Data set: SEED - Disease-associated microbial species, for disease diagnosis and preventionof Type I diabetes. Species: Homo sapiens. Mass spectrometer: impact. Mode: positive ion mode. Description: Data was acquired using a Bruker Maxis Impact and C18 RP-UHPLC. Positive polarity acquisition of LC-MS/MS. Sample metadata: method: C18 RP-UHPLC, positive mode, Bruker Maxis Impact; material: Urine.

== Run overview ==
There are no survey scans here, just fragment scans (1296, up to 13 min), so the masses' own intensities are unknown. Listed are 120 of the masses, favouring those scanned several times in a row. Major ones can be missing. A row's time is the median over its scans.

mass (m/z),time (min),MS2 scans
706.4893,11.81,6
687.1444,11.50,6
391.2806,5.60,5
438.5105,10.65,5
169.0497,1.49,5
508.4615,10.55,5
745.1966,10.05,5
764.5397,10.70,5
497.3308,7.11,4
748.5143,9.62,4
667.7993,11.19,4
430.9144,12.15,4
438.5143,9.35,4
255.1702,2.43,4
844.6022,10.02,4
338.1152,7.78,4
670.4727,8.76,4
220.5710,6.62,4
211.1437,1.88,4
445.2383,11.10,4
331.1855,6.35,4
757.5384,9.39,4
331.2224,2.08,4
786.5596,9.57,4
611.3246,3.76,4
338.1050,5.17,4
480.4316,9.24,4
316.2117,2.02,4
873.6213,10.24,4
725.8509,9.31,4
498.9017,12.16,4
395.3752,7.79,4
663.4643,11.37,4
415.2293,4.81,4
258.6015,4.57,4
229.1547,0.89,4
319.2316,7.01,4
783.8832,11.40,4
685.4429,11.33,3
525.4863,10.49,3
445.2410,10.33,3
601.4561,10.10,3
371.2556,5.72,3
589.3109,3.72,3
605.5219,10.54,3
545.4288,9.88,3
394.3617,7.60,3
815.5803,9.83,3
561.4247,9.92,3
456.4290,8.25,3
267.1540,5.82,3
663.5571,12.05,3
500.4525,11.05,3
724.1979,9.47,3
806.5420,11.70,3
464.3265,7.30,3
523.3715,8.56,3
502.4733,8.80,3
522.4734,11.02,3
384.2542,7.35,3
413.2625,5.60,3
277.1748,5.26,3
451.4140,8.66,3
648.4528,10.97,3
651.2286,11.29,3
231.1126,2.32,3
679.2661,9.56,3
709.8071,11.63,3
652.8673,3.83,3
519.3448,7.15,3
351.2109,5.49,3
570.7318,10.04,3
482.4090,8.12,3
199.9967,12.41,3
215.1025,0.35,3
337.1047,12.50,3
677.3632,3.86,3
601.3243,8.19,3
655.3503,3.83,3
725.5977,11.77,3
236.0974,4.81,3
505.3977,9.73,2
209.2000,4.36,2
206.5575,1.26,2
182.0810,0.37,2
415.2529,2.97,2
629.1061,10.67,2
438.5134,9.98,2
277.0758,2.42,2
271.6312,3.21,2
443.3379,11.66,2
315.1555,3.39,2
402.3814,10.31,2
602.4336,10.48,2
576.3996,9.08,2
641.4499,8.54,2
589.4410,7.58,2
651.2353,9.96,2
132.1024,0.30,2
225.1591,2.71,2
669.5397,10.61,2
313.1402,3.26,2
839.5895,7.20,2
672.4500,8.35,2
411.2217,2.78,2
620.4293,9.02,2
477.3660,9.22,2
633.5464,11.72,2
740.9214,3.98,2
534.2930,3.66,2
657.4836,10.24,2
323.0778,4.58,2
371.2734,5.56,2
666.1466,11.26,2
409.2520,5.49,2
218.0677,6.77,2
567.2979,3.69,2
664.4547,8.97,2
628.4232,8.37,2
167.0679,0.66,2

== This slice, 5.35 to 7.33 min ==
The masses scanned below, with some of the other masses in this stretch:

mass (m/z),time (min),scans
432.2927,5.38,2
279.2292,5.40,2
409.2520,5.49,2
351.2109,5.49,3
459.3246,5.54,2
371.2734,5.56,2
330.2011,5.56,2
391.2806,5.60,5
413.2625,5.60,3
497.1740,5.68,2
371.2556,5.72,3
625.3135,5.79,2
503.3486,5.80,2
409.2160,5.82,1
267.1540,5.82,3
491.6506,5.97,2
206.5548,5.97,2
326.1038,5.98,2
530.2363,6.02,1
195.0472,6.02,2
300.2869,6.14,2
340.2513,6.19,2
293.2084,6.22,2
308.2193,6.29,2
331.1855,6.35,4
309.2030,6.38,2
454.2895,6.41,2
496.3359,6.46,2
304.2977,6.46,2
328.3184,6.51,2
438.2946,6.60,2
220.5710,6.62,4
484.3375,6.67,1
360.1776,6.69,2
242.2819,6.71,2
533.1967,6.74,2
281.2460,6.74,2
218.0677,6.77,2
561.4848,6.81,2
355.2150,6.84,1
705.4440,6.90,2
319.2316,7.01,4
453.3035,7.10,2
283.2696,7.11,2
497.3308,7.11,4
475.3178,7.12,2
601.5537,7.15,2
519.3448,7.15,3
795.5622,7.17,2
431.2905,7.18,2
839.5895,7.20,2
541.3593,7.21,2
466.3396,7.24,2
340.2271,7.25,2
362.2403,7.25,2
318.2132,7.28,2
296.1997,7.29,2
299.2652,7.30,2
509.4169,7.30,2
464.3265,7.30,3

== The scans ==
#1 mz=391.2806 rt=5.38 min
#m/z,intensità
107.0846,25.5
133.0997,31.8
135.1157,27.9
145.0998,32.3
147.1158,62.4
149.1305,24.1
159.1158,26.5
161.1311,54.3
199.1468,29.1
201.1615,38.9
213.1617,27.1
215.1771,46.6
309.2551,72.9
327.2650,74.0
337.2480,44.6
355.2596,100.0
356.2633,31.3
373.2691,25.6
C24H38O4, seen as [M+H]+. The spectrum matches 12-Ketolithocholic acid, CC(CCC(=O)O)C1CCC2C3CCC4CC(O)CCC4(C)C3CC(=O)C12C (MSI level 2). No standard was run, so an isomer is possible. (Lipids and lipid-like molecules > Steroids and steroid derivatives).
Fragment ions:
- 373.2691 C24H37O3+
- 355.2596 C24H35O2+
- 337.2480 C24H33O+
- 327.2650 C23H35O+
- 309.2551 C23H33+
- 215.1771 C16H23+
- 213.1617 C16H21+
- 201.1615 C15H21+
- 199.1468 C15H19+
- 161.1311 C12H17+
- 159.1158 C12H15+
- 149.1305 C11H17+
- 147.1158 C11H15+
- 145.0998 C11H13+
- 135.1157 C10H15+
- 133.0997 C10H13+
- 107.0846 C8H11+

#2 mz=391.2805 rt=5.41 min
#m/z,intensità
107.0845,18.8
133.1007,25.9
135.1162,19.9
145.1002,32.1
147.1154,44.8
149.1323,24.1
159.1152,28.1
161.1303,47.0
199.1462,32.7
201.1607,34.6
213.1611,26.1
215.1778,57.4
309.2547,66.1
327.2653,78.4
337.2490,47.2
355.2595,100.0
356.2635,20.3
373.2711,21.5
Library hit: 12-Ketolithocholic acid; C24H38O4; [M+H]+; CC(CCC(=O)O)C1CCC2C3CCC4CC(O)CCC4(C)C3CC(=O)C12C. No standard was run, so an isomer is possible. Belongs to Lipids and lipid-like molecules / Steroids and steroid derivatives.
Fragment ions:
- 373.2711 C24H37O3+
- 355.2595 C24H35O2+
- 337.2490 C24H33O+
- 327.2653 C23H35O+
- 309.2547 C23H33+
- 215.1778 C16H23+
- 213.1611 C16H21+
- 201.1607 C15H21+
- 199.1462 C15H19+
- 161.1303 C12H17+
- 159.1152 C12H15+
- 149.1323 C11H17+
- 147.1154 C11H15+
- 145.1002 C11H13+
- 135.1162 C10H15+
- 133.1007 C10H13+
- 107.0845 C8H11+

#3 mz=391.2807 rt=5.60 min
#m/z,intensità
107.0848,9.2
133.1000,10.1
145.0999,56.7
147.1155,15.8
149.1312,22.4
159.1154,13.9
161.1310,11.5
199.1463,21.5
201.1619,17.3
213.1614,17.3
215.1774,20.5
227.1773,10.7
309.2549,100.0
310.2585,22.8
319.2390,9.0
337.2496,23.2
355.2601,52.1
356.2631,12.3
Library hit: 12-Ketolithocholic acid; C24H38O4; [M+H]+; CC(CCC(=O)O)C1CCC2C3CCC4CC(O)CCC4(C)C3CC(=O)C12C. Regioisomers cannot be ruled out by MS2. (Steroids and steroid derivatives).
Fragment ions:
- 355.2601 C24H35O2+
- 337.2496 C24H33O+
- 319.2390 C24H31+
- 309.2549 C23H33+
- 227.1773 C17H23+
- 215.1774 C16H23+
- 213.1614 C16H21+
- 201.1619 C15H21+
- 199.1463 C15H19+
- 161.1310 C12H17+
- 159.1154 C12H15+
- 149.1312 C11H17+
- 147.1155 C11H15+
- 145.0999 C11H13+
- 133.1000 C10H13+
- 107.0848 C8H11+

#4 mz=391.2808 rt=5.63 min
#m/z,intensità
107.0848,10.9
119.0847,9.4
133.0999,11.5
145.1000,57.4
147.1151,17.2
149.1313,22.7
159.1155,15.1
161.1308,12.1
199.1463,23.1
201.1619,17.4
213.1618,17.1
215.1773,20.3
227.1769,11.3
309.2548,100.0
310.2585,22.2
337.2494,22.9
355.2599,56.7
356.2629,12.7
12-Ketolithocholic acid, C24H38O4, [M+H]+, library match (level 2). SMILES CC(CCC(=O)O)C1CCC2C3CCC4CC(O)CCC4(C)C3CC(=O)C12C Regioisomers cannot be ruled out by MS2. (Steroids and steroid derivatives).
Fragment ions:
- 355.2599 C24H35O2+
- 337.2494 C24H33O+
- 309.2548 C23H33+
- 227.1769 C17H23+
- 215.1773 C16H23+
- 213.1618 C16H21+
- 201.1619 C15H21+
- 199.1463 C15H19+
- 161.1308 C12H17+
- 159.1155 C12H15+
- 149.1313 C11H17+
- 147.1151 C11H15+
- 145.1000 C11H13+
- 133.0999 C10H13+
- 119.0847 C9H11+
- 107.0848 C8H11+

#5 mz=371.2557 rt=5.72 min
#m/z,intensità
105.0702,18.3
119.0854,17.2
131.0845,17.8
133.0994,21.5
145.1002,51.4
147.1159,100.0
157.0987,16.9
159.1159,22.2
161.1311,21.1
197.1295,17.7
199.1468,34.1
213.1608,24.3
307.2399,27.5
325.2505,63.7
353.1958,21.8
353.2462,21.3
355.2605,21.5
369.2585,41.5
Ion formula C24H35O3+; adduct and structure open. Likely class: Steroids and steroid derivatives.
Fragment ions:
- 353.2462 C24H33O2+
- 325.2505 C23H33O+
- 307.2399 C23H31+
- 213.1608 C16H21+
- 199.1468 C15H19+
- 197.1295 C15H17+
- 161.1311 C12H17+
- 159.1159 C12H15+
- 157.0987 C12H13+
- 147.1159 C11H15+
- 145.1002 C11H13+
- 133.0994 C10H13+
- 131.0845 C10H11+
- 119.0854 C9H11+
- 105.0702 C8H9+

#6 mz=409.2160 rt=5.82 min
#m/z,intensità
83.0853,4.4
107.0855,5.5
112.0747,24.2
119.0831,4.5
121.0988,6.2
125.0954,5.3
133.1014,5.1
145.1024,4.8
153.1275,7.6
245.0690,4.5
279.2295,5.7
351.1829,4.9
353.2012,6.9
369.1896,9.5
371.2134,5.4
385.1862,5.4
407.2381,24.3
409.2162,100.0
By mass alone: 83.0853 C6H11+.

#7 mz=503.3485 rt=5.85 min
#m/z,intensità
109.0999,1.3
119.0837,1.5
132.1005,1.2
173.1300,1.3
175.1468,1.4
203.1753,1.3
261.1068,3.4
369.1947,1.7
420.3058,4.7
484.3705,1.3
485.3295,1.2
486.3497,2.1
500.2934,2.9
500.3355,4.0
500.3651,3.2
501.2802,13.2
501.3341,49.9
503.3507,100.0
Tentative formulas, best first: C26H51N2O5S+, score 0.09.

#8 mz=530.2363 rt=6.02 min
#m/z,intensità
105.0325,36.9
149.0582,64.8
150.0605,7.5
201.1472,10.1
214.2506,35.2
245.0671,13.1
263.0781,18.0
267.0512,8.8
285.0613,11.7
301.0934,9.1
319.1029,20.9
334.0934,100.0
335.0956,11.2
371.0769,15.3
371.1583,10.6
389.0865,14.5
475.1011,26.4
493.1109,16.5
Tentative formulas, best first: C28H36NO9+, score 0.18.

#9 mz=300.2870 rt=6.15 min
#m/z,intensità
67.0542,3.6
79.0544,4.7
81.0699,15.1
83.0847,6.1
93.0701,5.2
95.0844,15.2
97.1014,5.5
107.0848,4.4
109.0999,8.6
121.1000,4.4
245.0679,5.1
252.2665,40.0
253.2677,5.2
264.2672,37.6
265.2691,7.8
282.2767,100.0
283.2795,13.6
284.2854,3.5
Ion formula C18H38NO2+; adduct and structure open. Another ion of the same compound would help confirm this.
Fragment ions:
- 282.2767 C18H36NO+
- 264.2672 C18H34N+
- 252.2665 C17H34N+
- 121.1000 C9H13+
- 109.0999 C8H13+
- 107.0848 C8H11+
- 97.1014 C7H13+
- 95.0844 C7H11+
- 93.0701 C7H9+
- 83.0847 C6H11+
- 81.0699 C6H9+
- 79.0544 C6H7+

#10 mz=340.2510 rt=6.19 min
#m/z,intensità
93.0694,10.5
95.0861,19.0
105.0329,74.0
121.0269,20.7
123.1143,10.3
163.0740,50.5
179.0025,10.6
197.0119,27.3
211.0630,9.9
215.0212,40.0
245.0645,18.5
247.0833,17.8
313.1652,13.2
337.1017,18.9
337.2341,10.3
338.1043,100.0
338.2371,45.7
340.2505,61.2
By mass alone: 95.0861 C7H11+.

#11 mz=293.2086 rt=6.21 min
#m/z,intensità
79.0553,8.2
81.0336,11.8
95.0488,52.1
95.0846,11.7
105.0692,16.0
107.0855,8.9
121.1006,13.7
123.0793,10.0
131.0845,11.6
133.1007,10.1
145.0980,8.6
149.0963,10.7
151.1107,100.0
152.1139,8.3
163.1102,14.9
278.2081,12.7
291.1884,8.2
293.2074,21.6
Ion formula C18H29O3+; adduct and structure open.
Fragment ions:
- 293.2074 C18H29O3+ (precursor)
- 163.1102 C11H15O+
- 151.1107 C10H15O+
- 149.0963 C10H13O+
- 133.1007 C10H13+
- 131.0845 C10H11+
- 123.0793 C8H11O+
- 121.1006 C9H13+
- 107.0855 C8H11+
- 105.0692 C8H9+
- 95.0846 C7H11+
- 95.0488 C6H7O+
- 81.0336 C5H5O+
- 79.0553 C6H7+

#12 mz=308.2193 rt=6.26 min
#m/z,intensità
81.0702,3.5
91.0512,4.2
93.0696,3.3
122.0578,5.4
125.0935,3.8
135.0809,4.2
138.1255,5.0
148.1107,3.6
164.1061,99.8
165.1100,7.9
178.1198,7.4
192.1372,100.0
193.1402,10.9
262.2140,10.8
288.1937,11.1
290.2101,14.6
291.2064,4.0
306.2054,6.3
Ion formula C18H30NO3+; adduct and structure open.
Fragment ions:
- 290.2101 C18H28NO2+
- 262.2140 C17H28NO+
- 192.1372 C12H18NO+
- 164.1061 C10H14NO+
- 138.1255 C9H16N+
- 135.0809 C9H11O+
- 122.0578 C7H8NO+

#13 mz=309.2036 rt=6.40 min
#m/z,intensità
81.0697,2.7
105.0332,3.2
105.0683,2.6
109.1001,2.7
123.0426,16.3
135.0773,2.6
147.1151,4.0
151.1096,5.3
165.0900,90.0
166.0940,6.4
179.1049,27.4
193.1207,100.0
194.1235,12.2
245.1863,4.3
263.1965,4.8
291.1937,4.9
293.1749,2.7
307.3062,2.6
Ion C18H29O4+, likely [M+H]+ of C18H28O4; structure open.
Fragment ions:
- 291.1937 C18H27O3+
- 263.1965 C17H27O2+
- 245.1863 C17H25O+
- 193.1207 C12H17O2+
- 179.1049 C11H15O2+
- 165.0900 C10H13O2+
- 151.1096 C10H15O+
- 123.0426 C7H7O2+

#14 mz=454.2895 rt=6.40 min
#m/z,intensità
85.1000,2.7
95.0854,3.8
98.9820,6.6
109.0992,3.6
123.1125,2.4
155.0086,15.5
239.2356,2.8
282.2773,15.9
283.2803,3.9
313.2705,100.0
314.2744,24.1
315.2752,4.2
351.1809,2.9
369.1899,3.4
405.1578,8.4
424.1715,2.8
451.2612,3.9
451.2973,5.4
Fragments are those of a lysophosphatidylethanolamine. Mass fits LPE 16:0, C21H44NO7P, as [M+H]+. Branching and the place of the chain on the backbone are not determined.
Fragment ions:
- 313.2705 C19H37O3+
- 282.2773 C18H36NO+
- 155.0086 C3H8O5P+
- 98.9820 H4O4P+

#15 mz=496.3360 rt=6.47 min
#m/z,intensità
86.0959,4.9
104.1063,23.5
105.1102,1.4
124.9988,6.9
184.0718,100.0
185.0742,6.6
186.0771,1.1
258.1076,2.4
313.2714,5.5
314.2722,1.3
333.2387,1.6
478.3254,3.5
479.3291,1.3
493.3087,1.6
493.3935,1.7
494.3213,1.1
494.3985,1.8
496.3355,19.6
Fragments are those of a lysophosphatidylcholine. Mass fits LPC 16:0, C24H50NO7P, as [M+H]+. The spectrum gives chain length, not branching or attachment site.
Fragment ions:
- 496.3355 C24H51NO7P+ (precursor)
- 313.2714 C19H37O3+
- 184.0718 C5H15NO4P+
- 124.9988 C2H6O4P+
- 104.1063 C5H14NO+
- 86.0959 C5H12N+

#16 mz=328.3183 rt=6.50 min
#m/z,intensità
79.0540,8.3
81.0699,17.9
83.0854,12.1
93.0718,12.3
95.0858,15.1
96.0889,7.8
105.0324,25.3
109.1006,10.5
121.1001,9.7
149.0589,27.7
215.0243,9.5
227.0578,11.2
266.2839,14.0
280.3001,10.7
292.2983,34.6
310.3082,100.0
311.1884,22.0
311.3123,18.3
Ion formula C20H42NO2+; adduct and structure open.
Fragment ions:
- 310.3082 C20H40NO+
- 292.2983 C20H38N+
- 280.3001 C19H38N+
- 266.2839 C18H36N+
- 121.1001 C9H13+
- 109.1006 C8H13+
- 95.0858 C7H11+
- 83.0854 C6H11+
- 81.0699 C6H9+
- 79.0540 C6H7+

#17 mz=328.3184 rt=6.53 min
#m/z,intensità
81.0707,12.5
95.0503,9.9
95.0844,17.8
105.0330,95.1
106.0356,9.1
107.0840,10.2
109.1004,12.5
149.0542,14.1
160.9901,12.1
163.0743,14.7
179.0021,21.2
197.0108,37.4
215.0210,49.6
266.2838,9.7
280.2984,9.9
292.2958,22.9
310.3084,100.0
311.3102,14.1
Ion formula C20H42NO2+; adduct and structure open.

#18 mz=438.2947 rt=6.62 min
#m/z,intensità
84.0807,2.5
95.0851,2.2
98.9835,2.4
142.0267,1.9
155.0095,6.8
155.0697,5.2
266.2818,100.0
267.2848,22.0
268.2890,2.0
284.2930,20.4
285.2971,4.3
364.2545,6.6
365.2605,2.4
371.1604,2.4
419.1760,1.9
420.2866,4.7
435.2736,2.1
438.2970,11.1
[M+H]+ of C21H44NO6P. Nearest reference: LPE O-16:1; the fit is partial. Compound class: ether lysophosphatidylethanolamine.
Fragment ions:
- 438.2970 C21H45NO6P+ (precursor)
- 420.2866 C21H43NO5P+
- 284.2930 C18H38NO+
- 266.2818 C18H36N+
- 155.0095 C3H8O5P+
- 98.9835 H4O4P+
- 95.0851 C7H11+
- 84.0807 C5H10N+

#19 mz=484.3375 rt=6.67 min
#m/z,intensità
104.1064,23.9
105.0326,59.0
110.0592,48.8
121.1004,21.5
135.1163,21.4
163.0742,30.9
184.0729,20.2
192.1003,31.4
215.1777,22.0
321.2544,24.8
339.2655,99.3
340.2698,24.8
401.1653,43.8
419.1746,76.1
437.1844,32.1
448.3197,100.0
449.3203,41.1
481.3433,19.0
Ion C30H46NO4+, likely [M+H]+ of C30H45NO4; structure open. This scan alone may not settle the call.
Possible structures for C30H45NO4 [M+H]+ (probability):
- CC(CCC(=O)Nc1ccccc1O)C1CCC2C3CCC4CC(O)CCC4(C)C3CC(O)C12C (in silico) (0.10)
- not listed (0.90)
Fragment ions:
- 448.3197 C30H42NO2+
- 339.2655 C24H35O+
- 321.2544 C24H33+
- 215.1777 C16H23+
- 192.1003 C11H14NO2+
- 163.0742 C10H11O2+
- 135.1163 C10H15+
- 121.1004 C9H13+
- 110.0592 C6H8NO+
- 105.0326 C7H5O+
- 104.1064 C5H14NO+

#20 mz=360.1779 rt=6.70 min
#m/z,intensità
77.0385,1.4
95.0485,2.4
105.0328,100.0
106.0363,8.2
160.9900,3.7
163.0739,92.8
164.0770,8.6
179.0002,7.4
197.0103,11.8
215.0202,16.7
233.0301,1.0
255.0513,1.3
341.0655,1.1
[M+NH4]+ of C20H22O5; best candidate, uncertain: Di(propylene glycol) dibenzoate, CC(COCC(C)OC(=O)c1ccccc1)OC(=O)c1ccccc1. Likely class: Benzene and substituted derivatives.
Possible structures for C20H22O5 [M+NH4]+ (probability):
- Di(propylene glycol) dibenzoate, CC(COCC(C)OC(=O)c1ccccc1)OC(=O)c1ccccc1 (0.61)
- 2-(2-benzoyloxypropoxy)propyl benzoate, CC(COC(=O)c1ccccc1)OCC(C)OC(=O)c1ccccc1 (0.14)
- 2-(1-benzoyloxypropan-2-yloxy)propyl benzoate, CC(COC(=O)c1ccccc1)OC(C)COC(=O)c1ccccc1 (0.06)
- 3-(3-benzoyloxypropoxy)propyl benzoate, O=C(OCCCOCCCOC(=O)c1ccccc1)c1ccccc1 (0.04)
- not listed (0.15)
Fragment ions:
- 163.0739 C10H11O2+
- 105.0328 C7H5O+

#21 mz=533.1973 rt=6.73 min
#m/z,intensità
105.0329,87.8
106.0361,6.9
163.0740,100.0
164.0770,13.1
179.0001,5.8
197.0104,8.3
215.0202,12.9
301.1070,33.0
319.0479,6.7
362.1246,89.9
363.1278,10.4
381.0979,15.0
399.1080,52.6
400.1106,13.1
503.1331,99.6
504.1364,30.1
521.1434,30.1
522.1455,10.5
Ion formula probably C26H26FN8O4+. The call may need more than this one scan.
Possible structures for C26H25FN8O4 [M+H]+ (probability):
- C#CCN(Cc1cc2c(=O)[nH]c(C)nc2cc1C)c1ccc(C(=O)NC(CCc2nn[nH]n2)C(=O)O)c(F)c1 (0.43)
- not listed (0.57)

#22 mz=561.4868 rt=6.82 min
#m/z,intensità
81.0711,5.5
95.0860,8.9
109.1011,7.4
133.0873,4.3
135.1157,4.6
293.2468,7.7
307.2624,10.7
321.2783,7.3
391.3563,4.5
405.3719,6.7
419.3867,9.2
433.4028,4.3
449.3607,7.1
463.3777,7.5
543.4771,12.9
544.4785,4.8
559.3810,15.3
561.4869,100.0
Ion formula C36H65O4+; adduct and structure open. Likely class: Fatty Acyls.
Fragment ions:
- 561.4869 C36H65O4+ (precursor)
- 543.4771 C36H63O3+
- 463.3777 C29H51O4+
- 449.3607 C28H49O4+
- 433.4028 C29H53O2+
- 419.3867 C28H51O2+
- 405.3719 C27H49O2+
- 391.3563 C26H47O2+
- 321.2783 C21H37O2+
- 307.2624 C20H35O2+
- 293.2468 C19H33O2+
- 135.1157 C10H15+
- 109.1011 C8H13+
- 95.0860 C7H11+
- 81.0711 C6H9+

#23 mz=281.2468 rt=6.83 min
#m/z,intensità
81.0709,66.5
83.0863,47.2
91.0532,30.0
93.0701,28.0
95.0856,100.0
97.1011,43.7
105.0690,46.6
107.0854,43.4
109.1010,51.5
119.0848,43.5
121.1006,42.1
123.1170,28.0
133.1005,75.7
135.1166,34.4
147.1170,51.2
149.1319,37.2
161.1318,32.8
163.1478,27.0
Ion formula C18H33O2+; adduct and structure open. Likely class: Fatty Acyls.
Fragment ions:
- 163.1478 C12H19+
- 149.1319 C11H17+
- 147.1170 C11H15+
- 135.1166 C10H15+
- 133.1005 C10H13+
- 123.1170 C9H15+
- 121.1006 C9H13+
- 119.0848 C9H11+
- 109.1010 C8H13+
- 107.0854 C8H11+
- 105.0690 C8H9+
- 97.1011 C7H13+
- 95.0856 C7H11+
- 93.0701 C7H9+
- 91.0532 C7H7+
- 83.0863 C6H11+
- 81.0709 C6H9+

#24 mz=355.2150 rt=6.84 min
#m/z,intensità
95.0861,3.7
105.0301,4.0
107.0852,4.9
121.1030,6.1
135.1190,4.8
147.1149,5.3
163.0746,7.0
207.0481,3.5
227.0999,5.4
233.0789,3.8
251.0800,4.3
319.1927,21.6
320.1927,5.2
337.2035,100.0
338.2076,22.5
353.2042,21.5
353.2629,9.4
Neutral losses: H2O to 337.2035, 2 H2O to 319.1927.

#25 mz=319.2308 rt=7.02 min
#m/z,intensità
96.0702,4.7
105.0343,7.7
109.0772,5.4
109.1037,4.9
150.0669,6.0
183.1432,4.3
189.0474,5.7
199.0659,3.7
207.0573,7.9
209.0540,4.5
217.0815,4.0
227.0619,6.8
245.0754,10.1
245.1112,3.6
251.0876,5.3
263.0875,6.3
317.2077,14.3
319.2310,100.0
By mass alone: 109.0772 C6H9N2+.

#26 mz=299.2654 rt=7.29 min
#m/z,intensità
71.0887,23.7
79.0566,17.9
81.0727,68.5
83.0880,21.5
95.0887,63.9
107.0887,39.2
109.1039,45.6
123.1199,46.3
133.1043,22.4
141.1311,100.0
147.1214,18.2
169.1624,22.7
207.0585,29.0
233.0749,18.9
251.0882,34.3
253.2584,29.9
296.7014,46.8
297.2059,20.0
Neutral losses: CH2O2 to 253.2584.

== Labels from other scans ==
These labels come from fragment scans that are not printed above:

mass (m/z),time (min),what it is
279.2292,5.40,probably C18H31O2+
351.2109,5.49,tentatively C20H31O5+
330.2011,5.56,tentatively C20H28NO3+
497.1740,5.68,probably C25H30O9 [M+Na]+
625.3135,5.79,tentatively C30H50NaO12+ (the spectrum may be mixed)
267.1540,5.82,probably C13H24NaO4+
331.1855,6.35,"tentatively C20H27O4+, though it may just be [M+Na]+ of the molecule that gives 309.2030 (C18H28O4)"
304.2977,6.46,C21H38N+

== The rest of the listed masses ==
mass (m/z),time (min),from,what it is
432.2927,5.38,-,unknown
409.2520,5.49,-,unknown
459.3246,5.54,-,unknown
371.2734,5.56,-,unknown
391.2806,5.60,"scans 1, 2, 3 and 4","putatively 12-Ketolithocholic acid, C24H38O4 [M+H]+"
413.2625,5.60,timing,probably [M+Na]+ of the molecule that gives 391.2806 (putatively 12-Ketolithocholic acid)
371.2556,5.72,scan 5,C24H35O3+
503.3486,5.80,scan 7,unknown
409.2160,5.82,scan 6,unknown
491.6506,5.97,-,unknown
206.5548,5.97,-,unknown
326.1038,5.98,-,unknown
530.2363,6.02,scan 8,unknown
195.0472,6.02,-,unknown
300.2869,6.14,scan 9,probably C18H38NO2+
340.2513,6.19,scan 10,unknown
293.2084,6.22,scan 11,C18H29O3+
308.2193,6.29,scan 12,C18H30NO3+
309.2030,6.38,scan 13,probably C18H28O4 [M+H]+
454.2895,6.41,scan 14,"LPE 16:0, C21H44NO7P [M+H]+"
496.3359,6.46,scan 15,"LPC 16:0, C24H50NO7P [M+H]+"
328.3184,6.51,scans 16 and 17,C20H42NO2+
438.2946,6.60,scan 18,"tentatively LPE O-16:1 or an isomer, C21H44NO6P [M+H]+"
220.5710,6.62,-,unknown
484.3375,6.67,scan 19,probably C30H45NO4 [M+H]+
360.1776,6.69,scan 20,"tentatively Di(propylene glycol) dibenzoate, C20H22O5 [M+NH4]+, usually a lab contaminant"
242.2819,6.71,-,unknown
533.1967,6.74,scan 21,tentatively C26H26FN8O4+
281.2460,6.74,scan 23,C18H33O2+
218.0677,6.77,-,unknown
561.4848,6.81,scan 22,C36H65O4+
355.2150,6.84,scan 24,unknown
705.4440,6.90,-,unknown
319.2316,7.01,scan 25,unknown
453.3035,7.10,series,"probably an ethoxylated polymer, one of a series 44.026 Da apart in neutral mass"
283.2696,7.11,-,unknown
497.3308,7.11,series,"probably an ethoxylated polymer, one of a series 44.026 Da apart in neutral mass"
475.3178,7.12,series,"probably an ethoxylated polymer, one of a series 44.026 Da apart in neutral mass"
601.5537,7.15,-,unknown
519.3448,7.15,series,"probably an ethoxylated polymer, one of a series 44.026 Da apart in neutral mass"
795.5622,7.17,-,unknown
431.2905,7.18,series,"probably an ethoxylated polymer, one of a series 44.026 Da apart in neutral mass"
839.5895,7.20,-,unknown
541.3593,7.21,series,"probably an ethoxylated polymer, one of a series 44.026 Da apart in neutral mass"
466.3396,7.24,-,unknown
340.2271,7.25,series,"probably an ethoxylated polymer, one of a series 44.026 Da apart in neutral mass"
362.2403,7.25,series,"probably an ethoxylated polymer, one of a series 44.026 Da apart in neutral mass"
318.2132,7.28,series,"probably an ethoxylated polymer, one of a series 44.026 Da apart in neutral mass"
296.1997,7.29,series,"probably an ethoxylated polymer, one of a series 44.026 Da apart in neutral mass"
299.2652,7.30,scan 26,unknown
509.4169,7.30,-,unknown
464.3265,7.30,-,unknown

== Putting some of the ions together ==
- At 5.60 min, 2 masses probably come from one molecule, putatively 12-Ketolithocholic acid (C24H38O4): 391.2806 [M+H]+ and 413.2625 [M+Na]+.